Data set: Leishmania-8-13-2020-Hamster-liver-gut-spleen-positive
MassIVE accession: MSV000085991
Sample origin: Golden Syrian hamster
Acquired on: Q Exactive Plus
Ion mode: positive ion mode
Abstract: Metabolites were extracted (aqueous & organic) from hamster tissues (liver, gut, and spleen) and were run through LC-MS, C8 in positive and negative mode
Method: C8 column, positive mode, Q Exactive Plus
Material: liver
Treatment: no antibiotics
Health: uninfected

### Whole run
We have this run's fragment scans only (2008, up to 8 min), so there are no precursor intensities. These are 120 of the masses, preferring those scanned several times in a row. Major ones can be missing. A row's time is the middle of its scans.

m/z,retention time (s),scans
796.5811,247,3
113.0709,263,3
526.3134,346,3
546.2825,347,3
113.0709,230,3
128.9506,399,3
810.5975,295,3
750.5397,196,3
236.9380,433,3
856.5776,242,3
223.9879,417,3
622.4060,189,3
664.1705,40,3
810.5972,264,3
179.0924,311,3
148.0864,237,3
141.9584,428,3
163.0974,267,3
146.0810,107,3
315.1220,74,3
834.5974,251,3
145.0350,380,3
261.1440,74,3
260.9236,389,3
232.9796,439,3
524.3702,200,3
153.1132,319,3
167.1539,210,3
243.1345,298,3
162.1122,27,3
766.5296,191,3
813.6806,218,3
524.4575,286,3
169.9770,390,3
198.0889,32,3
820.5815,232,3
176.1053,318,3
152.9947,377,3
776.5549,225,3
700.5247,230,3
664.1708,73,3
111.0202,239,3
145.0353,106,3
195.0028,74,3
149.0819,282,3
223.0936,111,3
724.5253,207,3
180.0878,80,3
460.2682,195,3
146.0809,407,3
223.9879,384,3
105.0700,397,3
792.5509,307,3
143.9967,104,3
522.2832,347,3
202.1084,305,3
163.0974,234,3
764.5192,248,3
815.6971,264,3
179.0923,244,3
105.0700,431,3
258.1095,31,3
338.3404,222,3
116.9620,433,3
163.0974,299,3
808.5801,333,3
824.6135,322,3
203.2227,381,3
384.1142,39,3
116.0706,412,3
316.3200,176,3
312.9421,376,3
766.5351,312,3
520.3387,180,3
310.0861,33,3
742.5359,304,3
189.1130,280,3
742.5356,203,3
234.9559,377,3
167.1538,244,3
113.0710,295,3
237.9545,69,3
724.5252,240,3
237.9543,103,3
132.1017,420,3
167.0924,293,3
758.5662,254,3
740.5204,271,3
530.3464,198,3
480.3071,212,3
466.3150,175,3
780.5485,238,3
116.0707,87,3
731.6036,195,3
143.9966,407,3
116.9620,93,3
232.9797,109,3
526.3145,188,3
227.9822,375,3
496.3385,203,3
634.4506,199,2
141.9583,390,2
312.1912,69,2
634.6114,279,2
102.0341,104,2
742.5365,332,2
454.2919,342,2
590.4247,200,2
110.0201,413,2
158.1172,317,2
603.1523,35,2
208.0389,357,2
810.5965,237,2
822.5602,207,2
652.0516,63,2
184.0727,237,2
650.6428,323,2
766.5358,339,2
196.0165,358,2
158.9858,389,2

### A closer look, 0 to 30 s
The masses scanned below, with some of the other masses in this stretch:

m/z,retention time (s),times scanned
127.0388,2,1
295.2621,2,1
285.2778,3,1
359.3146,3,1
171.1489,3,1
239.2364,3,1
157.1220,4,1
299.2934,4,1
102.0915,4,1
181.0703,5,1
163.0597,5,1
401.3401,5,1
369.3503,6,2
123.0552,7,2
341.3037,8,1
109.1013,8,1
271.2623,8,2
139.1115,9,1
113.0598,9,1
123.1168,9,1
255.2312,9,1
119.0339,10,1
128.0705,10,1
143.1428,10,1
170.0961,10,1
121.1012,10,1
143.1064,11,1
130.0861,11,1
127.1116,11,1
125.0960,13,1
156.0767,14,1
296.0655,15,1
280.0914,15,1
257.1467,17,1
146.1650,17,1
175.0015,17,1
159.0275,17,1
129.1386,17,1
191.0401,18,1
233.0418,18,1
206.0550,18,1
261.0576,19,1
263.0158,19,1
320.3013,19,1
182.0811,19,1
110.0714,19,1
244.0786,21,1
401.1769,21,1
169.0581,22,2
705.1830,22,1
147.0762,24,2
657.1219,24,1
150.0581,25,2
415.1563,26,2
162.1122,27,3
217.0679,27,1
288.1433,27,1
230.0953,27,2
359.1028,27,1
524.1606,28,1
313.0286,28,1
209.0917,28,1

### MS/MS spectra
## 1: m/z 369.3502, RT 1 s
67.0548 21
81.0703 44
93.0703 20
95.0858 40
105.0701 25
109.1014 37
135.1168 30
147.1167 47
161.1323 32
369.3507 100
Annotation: Ion formula C27H45+; adduct and structure open. Likely class: Steroids and steroid derivatives.
Peak assignments:
- 67.0548 = C5H7+
- 81.0703 = C6H9+
- 93.0703 = C7H9+
- 95.0858 = C7H11+
- 105.0701 = C8H9+
- 109.1014 = C8H13+
- 135.1168 = C10H15+
- 147.1167 = C11H15+
- 161.1323 = C12H17+
- 369.3507 = C27H45+ (precursor)

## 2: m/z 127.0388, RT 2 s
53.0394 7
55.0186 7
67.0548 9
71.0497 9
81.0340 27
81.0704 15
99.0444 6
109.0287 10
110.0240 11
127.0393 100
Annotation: Ion formula C6H7O3+; adduct and structure open.
Peak assignments:
- 53.0394 = C4H5+ (C2H2O3 lost)
- 55.0186 = C3H3O+ (C3H4O2 lost)
- 71.0497 = C4H7O+ (C2O2 lost)
- 81.0340 = C5H5O+ (CH2O2 lost)
- 99.0444 = C5H7O2+ (CO lost)
- 109.0287 = C6H5O2+ (H2O lost)
- 127.0393 = C6H7O3+ (precursor)

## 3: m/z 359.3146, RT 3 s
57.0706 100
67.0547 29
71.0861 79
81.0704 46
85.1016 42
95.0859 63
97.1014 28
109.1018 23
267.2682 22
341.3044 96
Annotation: MG 18:0, C21H42O4, [M+H]+ (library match). Belongs to monoacylglycerol.
Peak assignments:
- 57.0706 = C4H9+
- 67.0547 = C5H7+
- 71.0861 = C5H11+
- 81.0704 = C6H9+
- 85.1016 = C6H13+
- 95.0859 = C7H11+
- 97.1014 = C7H13+
- 109.1018 = C8H13+
- 341.3044 = C21H41O3+ (H2O lost)

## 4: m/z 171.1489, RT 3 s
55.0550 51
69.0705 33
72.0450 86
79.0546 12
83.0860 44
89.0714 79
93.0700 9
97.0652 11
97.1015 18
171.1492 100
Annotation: Likely formula C9H18N2O ([M+H]+, ion C9H19N2O+).
Peak assignments:
- 55.0550 = C4H7+
- 69.0705 = C5H9+
- 72.0450 = C3H6NO+ (C6H13N lost)
- 79.0546 = C6H7+
- 83.0860 = C6H11+ (C3H8N2O lost)
- 89.0714 = C3H9N2O+ (C6H10 lost)
- 93.0700 = C7H9+
- 97.0652 = C6H9O+ (C3H10N2 lost)
- 97.1015 = C7H13+ (C2H6N2O lost)
- 171.1492 = C9H19N2O+ (precursor)
Candidates for C9H18N2O [M+H]+, with the chance of each:
- 3-Cyclohexyl-1,1-dimethylurea, CN(C)C(=O)NC1CCCCC1 (0.38)
- other (0.62)

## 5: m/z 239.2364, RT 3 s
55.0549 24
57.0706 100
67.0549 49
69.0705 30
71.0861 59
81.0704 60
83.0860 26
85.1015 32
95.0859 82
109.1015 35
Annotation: Ion formula C16H31O+; adduct and structure open. Likely class: Fatty Acyls.
Peak assignments:
- 55.0549 = C4H7+
- 57.0706 = C4H9+
- 67.0549 = C5H7+
- 69.0705 = C5H9+
- 71.0861 = C5H11+
- 81.0704 = C6H9+
- 83.0860 = C6H11+
- 85.1015 = C6H13+
- 95.0859 = C7H11+
- 109.1015 = C8H13+

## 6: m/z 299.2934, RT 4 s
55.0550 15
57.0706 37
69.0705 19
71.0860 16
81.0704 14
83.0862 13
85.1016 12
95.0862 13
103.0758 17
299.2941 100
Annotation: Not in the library, but it fragments like FA 20:0 offset by -14.0157 = -CH2. Ion C19H39O2+, neutral C19H38O2. Most simply one CH2 fewer (demethylated form or lower homolog), position undetermined. The scaffold is a hypothesis.
Peak assignments:
- 55.0550 = C4H7+
- 57.0706 = C4H9+
- 69.0705 = C5H9+
- 71.0860 = C5H11+
- 81.0704 = C6H9+
- 83.0862 = C6H11+
- 85.1016 = C6H13+
- 95.0862 = C7H11+
- 103.0758 = C5H11O2+
- 299.2941 = C19H39O2+ (precursor)

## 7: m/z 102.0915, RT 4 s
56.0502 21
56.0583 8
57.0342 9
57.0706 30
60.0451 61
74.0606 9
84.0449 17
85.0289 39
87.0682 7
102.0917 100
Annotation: Ion formula C5H12NO+; adduct and structure open.
Peak assignments:
- 56.0502 = C3H6N+ (C2H6O lost)
- 57.0342 = C3H5O+ (C2H7N lost)
- 57.0706 = C4H9+ (CH3NO lost)
- 60.0451 = C2H6NO+ (C3H6 lost)
- 74.0606 = C3H8NO+ (C2H4 lost)
- 102.0917 = C5H12NO+ (precursor)

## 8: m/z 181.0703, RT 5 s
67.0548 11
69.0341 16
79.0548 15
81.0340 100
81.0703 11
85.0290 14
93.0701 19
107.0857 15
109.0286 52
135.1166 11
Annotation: [M+H]+ of C6H12O6; a weak lead is myo-Inositol, OC1C(O)C(O)C(O)C(O)C1O or something close to it. Likely class: Organooxygen compounds.
Peak assignments:
- 67.0548 = C5H7+
- 69.0341 = C4H5O+
- 81.0340 = C5H5O+
- 85.0290 = C4H5O2+
- 109.0286 = C6H5O2+

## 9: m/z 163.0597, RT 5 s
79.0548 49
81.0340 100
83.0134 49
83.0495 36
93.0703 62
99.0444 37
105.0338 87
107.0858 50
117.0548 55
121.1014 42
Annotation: Appears at about the same time as scan 8, and together they fit one molecule, C6H12O6, as [M+H]+ there and [M+H-H2O]+ here. That would make the ion C6H11O5+.
Peak assignments:
- 81.0340 = C5H5O+
- 83.0134 = C4H3O2+
- 83.0495 = C5H7O+ (CH4O4 lost)
- 99.0444 = C5H7O2+ (CH2O2 + H2O lost)
- 117.0548 = C5H9O3+ (CH2O2 lost)

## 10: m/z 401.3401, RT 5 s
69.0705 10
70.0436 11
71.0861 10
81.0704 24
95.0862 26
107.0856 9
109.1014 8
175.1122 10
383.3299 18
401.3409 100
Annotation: Ion formula C27H45O2+; adduct and structure open. Likely class: Steroids and steroid derivatives.
Peak assignments:
- 69.0705 = C5H9+
- 71.0861 = C5H11+
- 81.0704 = C6H9+
- 95.0862 = C7H11+
- 107.0856 = C8H11+
- 109.1014 = C8H13+
- 175.1122 = C12H15O+
- 383.3299 = C27H43O+ (H2O lost)
- 401.3409 = C27H45O2+ (precursor)

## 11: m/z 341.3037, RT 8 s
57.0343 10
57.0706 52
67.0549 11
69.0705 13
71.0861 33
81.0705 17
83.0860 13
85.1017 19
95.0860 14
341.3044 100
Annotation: Elutes with scan 3, and together they fit one molecule, C21H42O4, as [M+H]+ there and [M+H-H2O]+ here. Lipid MG 18:0 (C21H42O4, [M+H-H2O]+); chains and positions are not fixed.
Peak assignments:
- 57.0343 = C3H5O+
- 57.0706 = C4H9+
- 67.0549 = C5H7+
- 69.0705 = C5H9+
- 71.0861 = C5H11+
- 81.0705 = C6H9+
- 83.0860 = C6H11+
- 85.1017 = C6H13+
- 95.0860 = C7H11+
- 341.3044 = C21H41O3+ (precursor)

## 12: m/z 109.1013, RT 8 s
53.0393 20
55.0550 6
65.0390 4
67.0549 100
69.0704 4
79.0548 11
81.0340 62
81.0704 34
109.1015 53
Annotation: Ion formula C8H13+; adduct and structure open.
Peak assignments:
- 53.0393 = C4H5+ (C4H8 lost)
- 55.0550 = C4H7+ (C4H6 lost)
- 65.0390 = C5H5+ (C3H8 lost)
- 67.0549 = C5H7+ (C3H6 lost)
- 69.0704 = C5H9+ (C3H4 lost)
- 79.0548 = C6H7+ (C2H6 lost)
- 81.0704 = C6H9+ (C2H4 lost)
- 109.1015 = C8H13+ (precursor)

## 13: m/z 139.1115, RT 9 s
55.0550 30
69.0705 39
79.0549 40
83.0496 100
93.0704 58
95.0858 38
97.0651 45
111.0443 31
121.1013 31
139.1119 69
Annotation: Ion formula C9H15O+; adduct and structure open.
Peak assignments:
- 55.0550 = C4H7+ (C5H8O lost)
- 69.0705 = C5H9+ (C4H6O lost)
- 79.0549 = C6H7+ (C3H8O lost)
- 83.0496 = C5H7O+ (C4H8 lost)
- 93.0704 = C7H9+ (C2H6O lost)
- 95.0858 = C7H11+ (C2H4O lost)
- 97.0651 = C6H9O+ (C3H6 lost)
- 121.1013 = C9H13+ (H2O lost)
- 139.1119 = C9H15O+ (precursor)

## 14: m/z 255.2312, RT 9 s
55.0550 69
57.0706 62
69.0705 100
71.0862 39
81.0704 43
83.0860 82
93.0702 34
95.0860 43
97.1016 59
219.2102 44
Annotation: Ion formula C16H31O2+; adduct and structure open. Likely class: Fatty Acyls.
Peak assignments:
- 55.0550 = C4H7+
- 57.0706 = C4H9+
- 69.0705 = C5H9+
- 71.0862 = C5H11+
- 81.0704 = C6H9+
- 83.0860 = C6H11+
- 93.0702 = C7H9+
- 95.0860 = C7H11+
- 97.1016 = C7H13+
- 219.2102 = C16H27+ (2 H2O lost)

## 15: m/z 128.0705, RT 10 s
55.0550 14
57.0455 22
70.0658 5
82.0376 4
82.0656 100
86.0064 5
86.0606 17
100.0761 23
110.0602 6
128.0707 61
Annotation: Ion formula C6H10NO2+; adduct and structure open.
Peak assignments:
- 55.0550 = C4H7+ (C2H3NO2 lost)
- 70.0658 = C4H8N+ (C2H2O2 lost)
- 82.0656 = C5H8N+ (CH2O2 lost)
- 86.0606 = C4H8NO+ (C2H2O lost)
- 100.0761 = C5H10NO+ (CO lost)
- 110.0602 = C6H8NO+ (H2O lost)
- 128.0707 = C6H10NO2+ (precursor)

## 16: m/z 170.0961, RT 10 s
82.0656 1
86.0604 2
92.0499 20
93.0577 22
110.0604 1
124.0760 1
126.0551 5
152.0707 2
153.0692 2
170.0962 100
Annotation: Ion formula C12H12N+; adduct and structure open. Likely class: Benzene and substituted derivatives.
Peak assignments:
- 82.0656 = C5H8N+ (C7H4 lost)
- 92.0499 = C6H6N+ (C6H6 lost)
- 93.0577 = C6H7N+•
- 170.0962 = C12H12N+ (precursor)

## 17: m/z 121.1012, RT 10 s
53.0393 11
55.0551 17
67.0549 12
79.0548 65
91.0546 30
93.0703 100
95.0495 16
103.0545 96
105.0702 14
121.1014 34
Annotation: Ion formula C9H13+; adduct and structure open.
Peak assignments:
- 53.0393 = C4H5+ (C5H8 lost)
- 55.0551 = C4H7+ (C5H6 lost)
- 67.0549 = C5H7+ (C4H6 lost)
- 79.0548 = C6H7+ (C3H6 lost)
- 91.0546 = C7H7+ (C2H6 lost)
- 93.0703 = C7H9+ (C2H4 lost)
- 105.0702 = C8H9+ (CH4 lost)
- 121.1014 = C9H13+ (precursor)
Candidates for C9H14O [M+H-H2O]+, with the chance of each:
- 2-methylocta-3,5,7-trien-2-ol, C=CC=CC=CC(C)(C)O (0.12)
- nona-3,5,7-trien-2-ol, CC=CC=CC=CC(C)O (0.09)
- 2,6-dimethylhept-5-en-3-yn-2-ol, CC(C)=CC#CC(C)(C)O (0.04)
- other (0.75)

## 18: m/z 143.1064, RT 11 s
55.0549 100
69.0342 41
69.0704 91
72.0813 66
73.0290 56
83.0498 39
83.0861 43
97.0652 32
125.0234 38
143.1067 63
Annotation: Ion formula C8H15O2+; adduct and structure open.
Peak assignments:
- 55.0549 = C4H7+ (C4H8O2 lost)
- 69.0342 = C4H5O+ (C4H10O lost)
- 69.0704 = C5H9+ (C3H6O2 lost)
- 73.0290 = C3H5O2+ (C5H10 lost)
- 83.0498 = C5H7O+ (C3H8O lost)
- 83.0861 = C6H11+ (C2H4O2 lost)
- 97.0652 = C6H9O+ (C2H6O lost)
- 143.1067 = C8H15O2+ (precursor)
Candidates for C8H14O2 [M+H]+, with the chance of each:
- CCCC1CCCC(=O)O1 (0.12)
- 1-hydroxyoct-1-en-3-one, CCCCCC(=O)C=CO (0.04)
- other (0.84)

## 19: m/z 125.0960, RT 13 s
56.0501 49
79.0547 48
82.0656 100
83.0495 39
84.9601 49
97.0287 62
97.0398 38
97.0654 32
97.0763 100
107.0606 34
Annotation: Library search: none. Formula: undetermined. Neutral losses: C2H4 to 97.0654, C3H6 to 83.0495, C2H6O to 79.0547. Low-mass fragments fit 97.0763 C5H9N2+, 97.0654 C6H9O+, 83.0495 C5H7O+, 82.0656 C5H8N+, 79.0547 C6H7+, 56.0501 C3H6N+.

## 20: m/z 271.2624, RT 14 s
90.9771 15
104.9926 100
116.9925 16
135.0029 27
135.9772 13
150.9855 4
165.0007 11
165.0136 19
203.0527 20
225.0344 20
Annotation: Likely formula C17H34O2 ([M+H]+, ion C17H35O2+). Some main peaks are unassigned, so the spectrum may be mixed.

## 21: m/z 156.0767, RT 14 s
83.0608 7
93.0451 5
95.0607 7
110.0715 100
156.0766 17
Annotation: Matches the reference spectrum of histidine. Formula C6H9N3O2, ion [M+H]+, structure C(c1cnc[nH]1)C(N)C(=O)O. (Carboxylic acids and derivatives).
Peak assignments:
- 83.0608 = C4H7N2+ (piece *Cc1cnc[nH]1)
- 93.0451 = C5H5N2+ (CH5NO2 lost)
- 95.0607 = C5H7N2+ (CH3NO2 lost)
- 110.0715 = C5H8N3+ histidine immonium
- 156.0766 = C6H10N3O2+ (precursor)

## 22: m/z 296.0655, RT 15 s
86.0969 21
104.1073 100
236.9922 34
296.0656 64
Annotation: C8H20NO6P, seen as [M+K]+; assigned to Glycero-3-phosphocholine, C[N+](C)(C)CCOP(=O)([O-])OCC(O)CO. Likely class: Glycerophospholipids.
Peak assignments:
- 86.0969 = C5H12N+
- 104.1073 = C5H14NO+ choline
- 236.9922 = C5H11KO6P+ (piece *CCOP(=O)([O-])OCC(O)CO)
- 296.0656 = C8H20KNO6P+ (precursor)
Candidates for C8H20NO6P [M+K]+, with the chance of each:
- Glycero-3-phosphocholine, C[N+](C)(C)CCOP(=O)([O-])OCC(O)CO (0.95)
- other (0.05)

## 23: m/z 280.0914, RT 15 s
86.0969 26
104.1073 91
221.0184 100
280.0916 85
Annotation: Comes out with scan 22, and together they fit one molecule, C8H20NO6P, as [M+K]+ there and [M+Na]+ here. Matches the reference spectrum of Glycero-3-phosphocholine. Formula C8H20NO6P, ion [M+Na]+, structure C[N+](C)(C)CCOP(=O)([O-])OCC(O)CO. (Lipids and lipid-like molecules / Glycerophospholipids).
Peak assignments:
- 86.0969 = C5H12N+
- 104.1073 = C5H14NO+ choline
- 221.0184 = C5H11NaO6P+ (piece *CCOP(=O)([O-])OCC(O)CO)
- 280.0916 = C8H20NNaO6P+ (precursor)

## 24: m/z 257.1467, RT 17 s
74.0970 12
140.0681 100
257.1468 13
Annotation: Ion formula C10H22N2NaO4+; adduct and structure open. Likely class: Carboxylic acids and derivatives.
Peak assignments:
- 74.0970 = C4H12N+
- 140.0681 = C5H11NNaO2+
- 257.1468 = C10H22N2NaO4+ (precursor)

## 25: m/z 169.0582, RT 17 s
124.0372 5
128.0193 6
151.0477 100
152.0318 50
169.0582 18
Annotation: C5H10N2O3, seen as [M+Na]+; assigned to Glutamine, NC(=O)CCC(N)C(=O)O. Likely class: Carboxylic acids and derivatives.
Peak assignments:
- 124.0372 = C4H7NNaO2+ (CH3NO lost)
- 151.0477 = C5H8N2NaO2+ (H2O lost)
- 152.0318 = C5H7NNaO3+ (NH3 lost)
- 169.0582 = C5H10N2NaO3+ (precursor)
Candidates for C5H10N2O3 [M+Na]+, with the chance of each:
- Glutamine, NC(=O)CCC(N)C(=O)O (0.93)
- other (0.07)

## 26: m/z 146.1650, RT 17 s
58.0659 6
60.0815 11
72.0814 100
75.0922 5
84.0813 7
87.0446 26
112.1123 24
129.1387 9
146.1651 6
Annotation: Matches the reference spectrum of spermidine. Formula C7H19N3, ion [M+H]+, structure NCCCCNCCCN. Class: Organonitrogen compounds.
Peak assignments:
- 58.0659 = C3H8N+ (C4H12N2 lost)
- 72.0814 = C4H10N+ (piece *CCCCN)
- 75.0922 = C3H11N2+ (C4H9N lost)
- 129.1387 = C7H17N2+ (NH3 lost)
- 146.1651 = C7H20N3+ (precursor)

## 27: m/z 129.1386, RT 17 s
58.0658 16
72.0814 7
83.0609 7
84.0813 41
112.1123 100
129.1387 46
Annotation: Comes out with scan 26, and the two masses fit one molecule, C7H19N3, as [M+H]+ there and [M+H-NH3]+ here. So this ion is probably C7H17N2+.
Peak assignments:
- 58.0658 = C3H8N+ (C4H9N lost)
- 72.0814 = C4H10N+ (C3H7N lost)
- 84.0813 = C5H10N+ (C2H7N lost)
- 112.1123 = C7H14N+ (NH3 lost)
- 129.1387 = C7H17N2+ (precursor)

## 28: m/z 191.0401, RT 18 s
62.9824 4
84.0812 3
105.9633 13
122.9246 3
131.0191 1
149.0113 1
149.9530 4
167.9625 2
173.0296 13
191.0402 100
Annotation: Appears at about the same time as scan 25, and together they fit one molecule, C5H10N2O3, as [M+Na]+ there and [M+2Na-H]+ here. From this scan alone: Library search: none. Formula: undetermined. Neutral losses: H2O to 173.0296.

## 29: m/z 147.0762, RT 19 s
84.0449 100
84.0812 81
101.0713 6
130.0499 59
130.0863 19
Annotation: Appears at about the same time as scan 25, and together they fit one molecule, C5H10N2O3, as [M+Na]+ there and [M+H]+ here. C5H10N2O3, seen as [M+H]+; assigned to Glutamine, NC(=O)CCC(N)C(=O)O. Likely class: Carboxylic acids and derivatives.
Peak assignments:
- 84.0449 = C4H6NO+ (CH5NO2 lost)
- 101.0713 = C4H9N2O+ (CH2O2 lost)
- 130.0499 = C5H8NO3+ (NH3 lost)
Candidates for C5H10N2O3 [M+H]+, with the chance of each:
- Glutamine, NC(=O)CCC(N)C(=O)O (0.93)
- other (0.07)

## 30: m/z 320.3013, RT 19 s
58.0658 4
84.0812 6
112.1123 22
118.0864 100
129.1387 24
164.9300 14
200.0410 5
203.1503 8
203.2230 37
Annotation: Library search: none. Formula: undetermined. Low-mass fragments fit 129.1387 C7H17N2+, 118.0864 C5H12NO2+, 112.1123 C7H14N+, 84.0812 C5H10N+.

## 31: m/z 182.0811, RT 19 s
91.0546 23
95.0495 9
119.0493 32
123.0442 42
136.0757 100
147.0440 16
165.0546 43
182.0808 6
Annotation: Ion formula C9H12NO3+; adduct and structure open. Likely class: Carboxylic acids and derivatives.
Peak assignments:
- 91.0546 = C7H7+ (C2H5NO3 lost)
- 95.0495 = C6H7O+ (C3H5NO2 lost)
- 119.0493 = C8H7O+ (CH5NO2 lost)
- 123.0442 = C7H7O2+ (C2H5NO lost)
- 136.0757 = C8H10NO+ (CH2O2 lost)
- 147.0440 = C9H7O2+ (H2O + NH3 lost)
- 165.0546 = C9H9O3+ (NH3 lost)
- 182.0808 = C9H12NO3+ (precursor)

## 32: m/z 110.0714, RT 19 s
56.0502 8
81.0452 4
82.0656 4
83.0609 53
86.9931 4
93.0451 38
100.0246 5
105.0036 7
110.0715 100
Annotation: Likely formula C5H7N3 ([M+H]+, ion C5H8N3+).
Peak assignments:
- 56.0502 = C3H6N+ (C2H2N2 lost)
- 81.0452 = C4H5N2+ (CH3N lost)
- 83.0609 = C4H7N2+ (HCN lost)
- 93.0451 = C5H5N2+ (NH3 lost)
- 110.0715 = C5H8N3+ (precursor)
Candidates for C5H7N3 [M+H]+, with the chance of each:
- 2-(1H-imidazol-5-yl)ethenamine, NC=Cc1cnc[nH]1 (0.16)
- other (0.84)

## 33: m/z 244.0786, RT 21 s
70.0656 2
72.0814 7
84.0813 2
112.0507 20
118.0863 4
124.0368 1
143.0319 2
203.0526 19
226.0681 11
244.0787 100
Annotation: Likely formula C8H15NO6 ([M+Na]+, ion C8H15NNaO6+). Likely class: Organooxygen compounds.
Peak assignments:
- 70.0656 = C4H8N+
- 72.0814 = C4H10N+
- 84.0813 = C5H10N+
- 118.0863 = C5H12NO2+
- 124.0368 = C4H7NNaO2+
- 143.0319 = C4H8NaO4+
- 203.0526 = C6H12NaO6+ (C2H3N lost)
- 226.0681 = C8H13NNaO5+ (H2O lost)
- 244.0787 = C8H15NNaO6+ (precursor)
Candidates for C8H15NO6 [M+Na]+, with the chance of each:
- N-acetylglucosamine, CC(=O)NC1C(O)OC(CO)C(O)C1O (0.46)
- N-Acetyl-D-Mannosamine, CC(=O)NC(C=O)C(O)C(O)C(O)CO (0.07)
- CN(C=O)C1C(O)OC(CO)C(O)C1O (0.07)
- other (0.40)

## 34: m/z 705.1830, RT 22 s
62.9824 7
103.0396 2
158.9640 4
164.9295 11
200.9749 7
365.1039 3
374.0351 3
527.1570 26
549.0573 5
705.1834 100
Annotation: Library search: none. Formula: undetermined. Low-mass fragments fit 103.0396 C4H7O3+.

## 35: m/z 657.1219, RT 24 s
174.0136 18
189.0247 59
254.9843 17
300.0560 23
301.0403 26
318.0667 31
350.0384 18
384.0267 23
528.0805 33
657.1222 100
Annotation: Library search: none. Ranked ion formulas (unconfirmed): C26H29N2O16S+, score 0.15. Neutral losses: C5H7NO3 to 528.0805.

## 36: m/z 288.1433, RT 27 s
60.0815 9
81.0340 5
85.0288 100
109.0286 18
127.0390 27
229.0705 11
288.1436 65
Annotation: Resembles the [M]+ spectrum of CAR 5:1 (m/z 244.1543); the precursor differs by +CO2. Ion formula C13H22NO6+. Probably a carboxyl group added; the site is not known. The scaffold is a hypothesis.
Peak assignments:
- 60.0815 = C3H10N+
- 85.0288 = C4H5O2+
- 127.0390 = C6H7O3+
- 229.0705 = C10H13O6+ (C3H9N lost)
- 288.1436 = C13H22NO6+ (precursor)

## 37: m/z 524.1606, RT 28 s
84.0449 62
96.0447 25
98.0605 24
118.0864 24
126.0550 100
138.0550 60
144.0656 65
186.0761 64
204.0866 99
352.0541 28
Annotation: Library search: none. Formula: undetermined. Low-mass fragments fit 144.0656 C6H10NO3+, 118.0864 C5H12NO2+, 98.0605 C5H8NO+, 96.0447 C5H6NO+, 84.0449 C4H6NO+. Commonly read as 84.0449 (glutamate or glutamine fragment), though other structures fit.

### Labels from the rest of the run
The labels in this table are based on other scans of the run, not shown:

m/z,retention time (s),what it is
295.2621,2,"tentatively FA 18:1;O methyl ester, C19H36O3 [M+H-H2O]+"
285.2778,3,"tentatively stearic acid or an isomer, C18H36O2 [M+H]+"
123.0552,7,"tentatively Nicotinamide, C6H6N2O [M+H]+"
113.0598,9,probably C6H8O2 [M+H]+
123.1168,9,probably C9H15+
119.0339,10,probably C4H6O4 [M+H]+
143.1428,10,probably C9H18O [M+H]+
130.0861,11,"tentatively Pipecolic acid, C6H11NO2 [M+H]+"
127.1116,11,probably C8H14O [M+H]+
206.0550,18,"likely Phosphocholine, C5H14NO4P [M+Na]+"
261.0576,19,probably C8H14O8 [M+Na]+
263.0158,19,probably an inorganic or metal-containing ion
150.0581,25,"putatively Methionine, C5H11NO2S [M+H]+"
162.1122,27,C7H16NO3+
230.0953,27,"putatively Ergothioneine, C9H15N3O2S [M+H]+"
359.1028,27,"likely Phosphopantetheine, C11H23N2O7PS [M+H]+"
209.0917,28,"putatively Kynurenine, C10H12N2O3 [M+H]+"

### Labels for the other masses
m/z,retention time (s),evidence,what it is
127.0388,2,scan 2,C6H7O3+
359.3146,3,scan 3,"putatively MG 18:0, C21H42O4 [M+H]+"
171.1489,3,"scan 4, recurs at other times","probably C9H18N2O [M+H]+ (perhaps background, or a peak's tail)"
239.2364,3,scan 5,C16H31O+
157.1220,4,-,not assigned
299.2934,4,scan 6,C19H39O2+
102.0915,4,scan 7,C5H12NO+
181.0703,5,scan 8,"tentatively myo-Inositol or an isomer, C6H12O6 [M+H]+"
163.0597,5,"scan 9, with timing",probably [M+H-H2O]+ of the molecule that gives 181.0703 (tentatively myo-Inositol or an isomer)
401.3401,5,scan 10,C27H45O2+
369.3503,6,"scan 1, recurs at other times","C27H45+ (perhaps background, or a peak's tail)"
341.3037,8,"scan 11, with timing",probably [M+H-H2O]+ of the molecule that gives 359.3146 (putatively MG 18:0)
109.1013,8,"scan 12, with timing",probably [M+H-H2O]+ of the molecule that gives 127.1116 (C8H14O)
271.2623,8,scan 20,probably C17H34O2 [M+H]+ (the spectrum may be mixed)
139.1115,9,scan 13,C9H15O+
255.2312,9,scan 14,C16H31O2+
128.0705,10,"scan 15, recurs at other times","C6H10NO2+ (perhaps background, or a peak's tail)"
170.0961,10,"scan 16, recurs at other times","C12H12N+ (perhaps background, or a peak's tail)"
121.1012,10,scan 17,C9H13+
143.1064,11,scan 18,C8H15O2+
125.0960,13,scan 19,not assigned
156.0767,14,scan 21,"putatively histidine, C6H9N3O2 [M+H]+"
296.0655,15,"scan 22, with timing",probably [M+K]+ of the molecule that gives 280.0914 (putatively Glycero-3-phosphocholine)
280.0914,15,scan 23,"putatively Glycero-3-phosphocholine, C8H20NO6P [M+Na]+"
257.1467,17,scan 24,C10H22N2NaO4+
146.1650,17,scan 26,"putatively spermidine, C7H19N3 [M+H]+"
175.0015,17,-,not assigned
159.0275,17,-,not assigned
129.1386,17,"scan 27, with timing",probably [M+H-NH3]+ of the molecule that gives 146.1650 (putatively spermidine)
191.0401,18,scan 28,not assigned
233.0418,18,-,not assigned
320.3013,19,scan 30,not assigned
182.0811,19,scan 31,C9H12NO3+
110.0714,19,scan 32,probably C5H7N3 [M+H]+
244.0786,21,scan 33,probably C8H15NO6 [M+Na]+
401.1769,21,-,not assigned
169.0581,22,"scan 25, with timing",probably [M+Na]+ of the molecule that gives 147.0762 (Glutamine)
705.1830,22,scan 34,not assigned
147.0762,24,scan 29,"Glutamine, C5H10N2O3 [M+H]+"
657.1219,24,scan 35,not assigned
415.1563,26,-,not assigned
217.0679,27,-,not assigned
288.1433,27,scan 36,C13H22NO6+
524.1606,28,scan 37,not assigned
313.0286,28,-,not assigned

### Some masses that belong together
- At 3 s, 2 masses probably come from one molecule, putatively MG 18:0 (C21H42O4): 359.3146 [M+H]+ and 341.3037 [M+H-H2O]+.
- At 5 s, 2 masses probably come from one molecule, tentatively myo-Inositol or an isomer (C6H12O6): 181.0703 [M+H]+ and 163.0597 [M+H-H2O]+.
- At 11 s, 2 masses probably come from one molecule, C8H14O: 127.1116 [M+H]+ and 109.1013 [M+H-H2O]+.
- At 15 s, 2 masses probably come from one molecule, putatively Glycero-3-phosphocholine (C8H20NO6P): 280.0914 [M+Na]+ and 296.0655 [M+K]+.
- At 17 s, 2 masses probably come from one molecule, putatively spermidine (C7H19N3): 146.1650 [M+H]+ and 129.1386 [M+H-NH3]+.
- At 24 s, 2 masses probably come from one molecule, Glutamine (C5H10N2O3): 147.0762 [M+H]+ and 169.0581 [M+Na]+.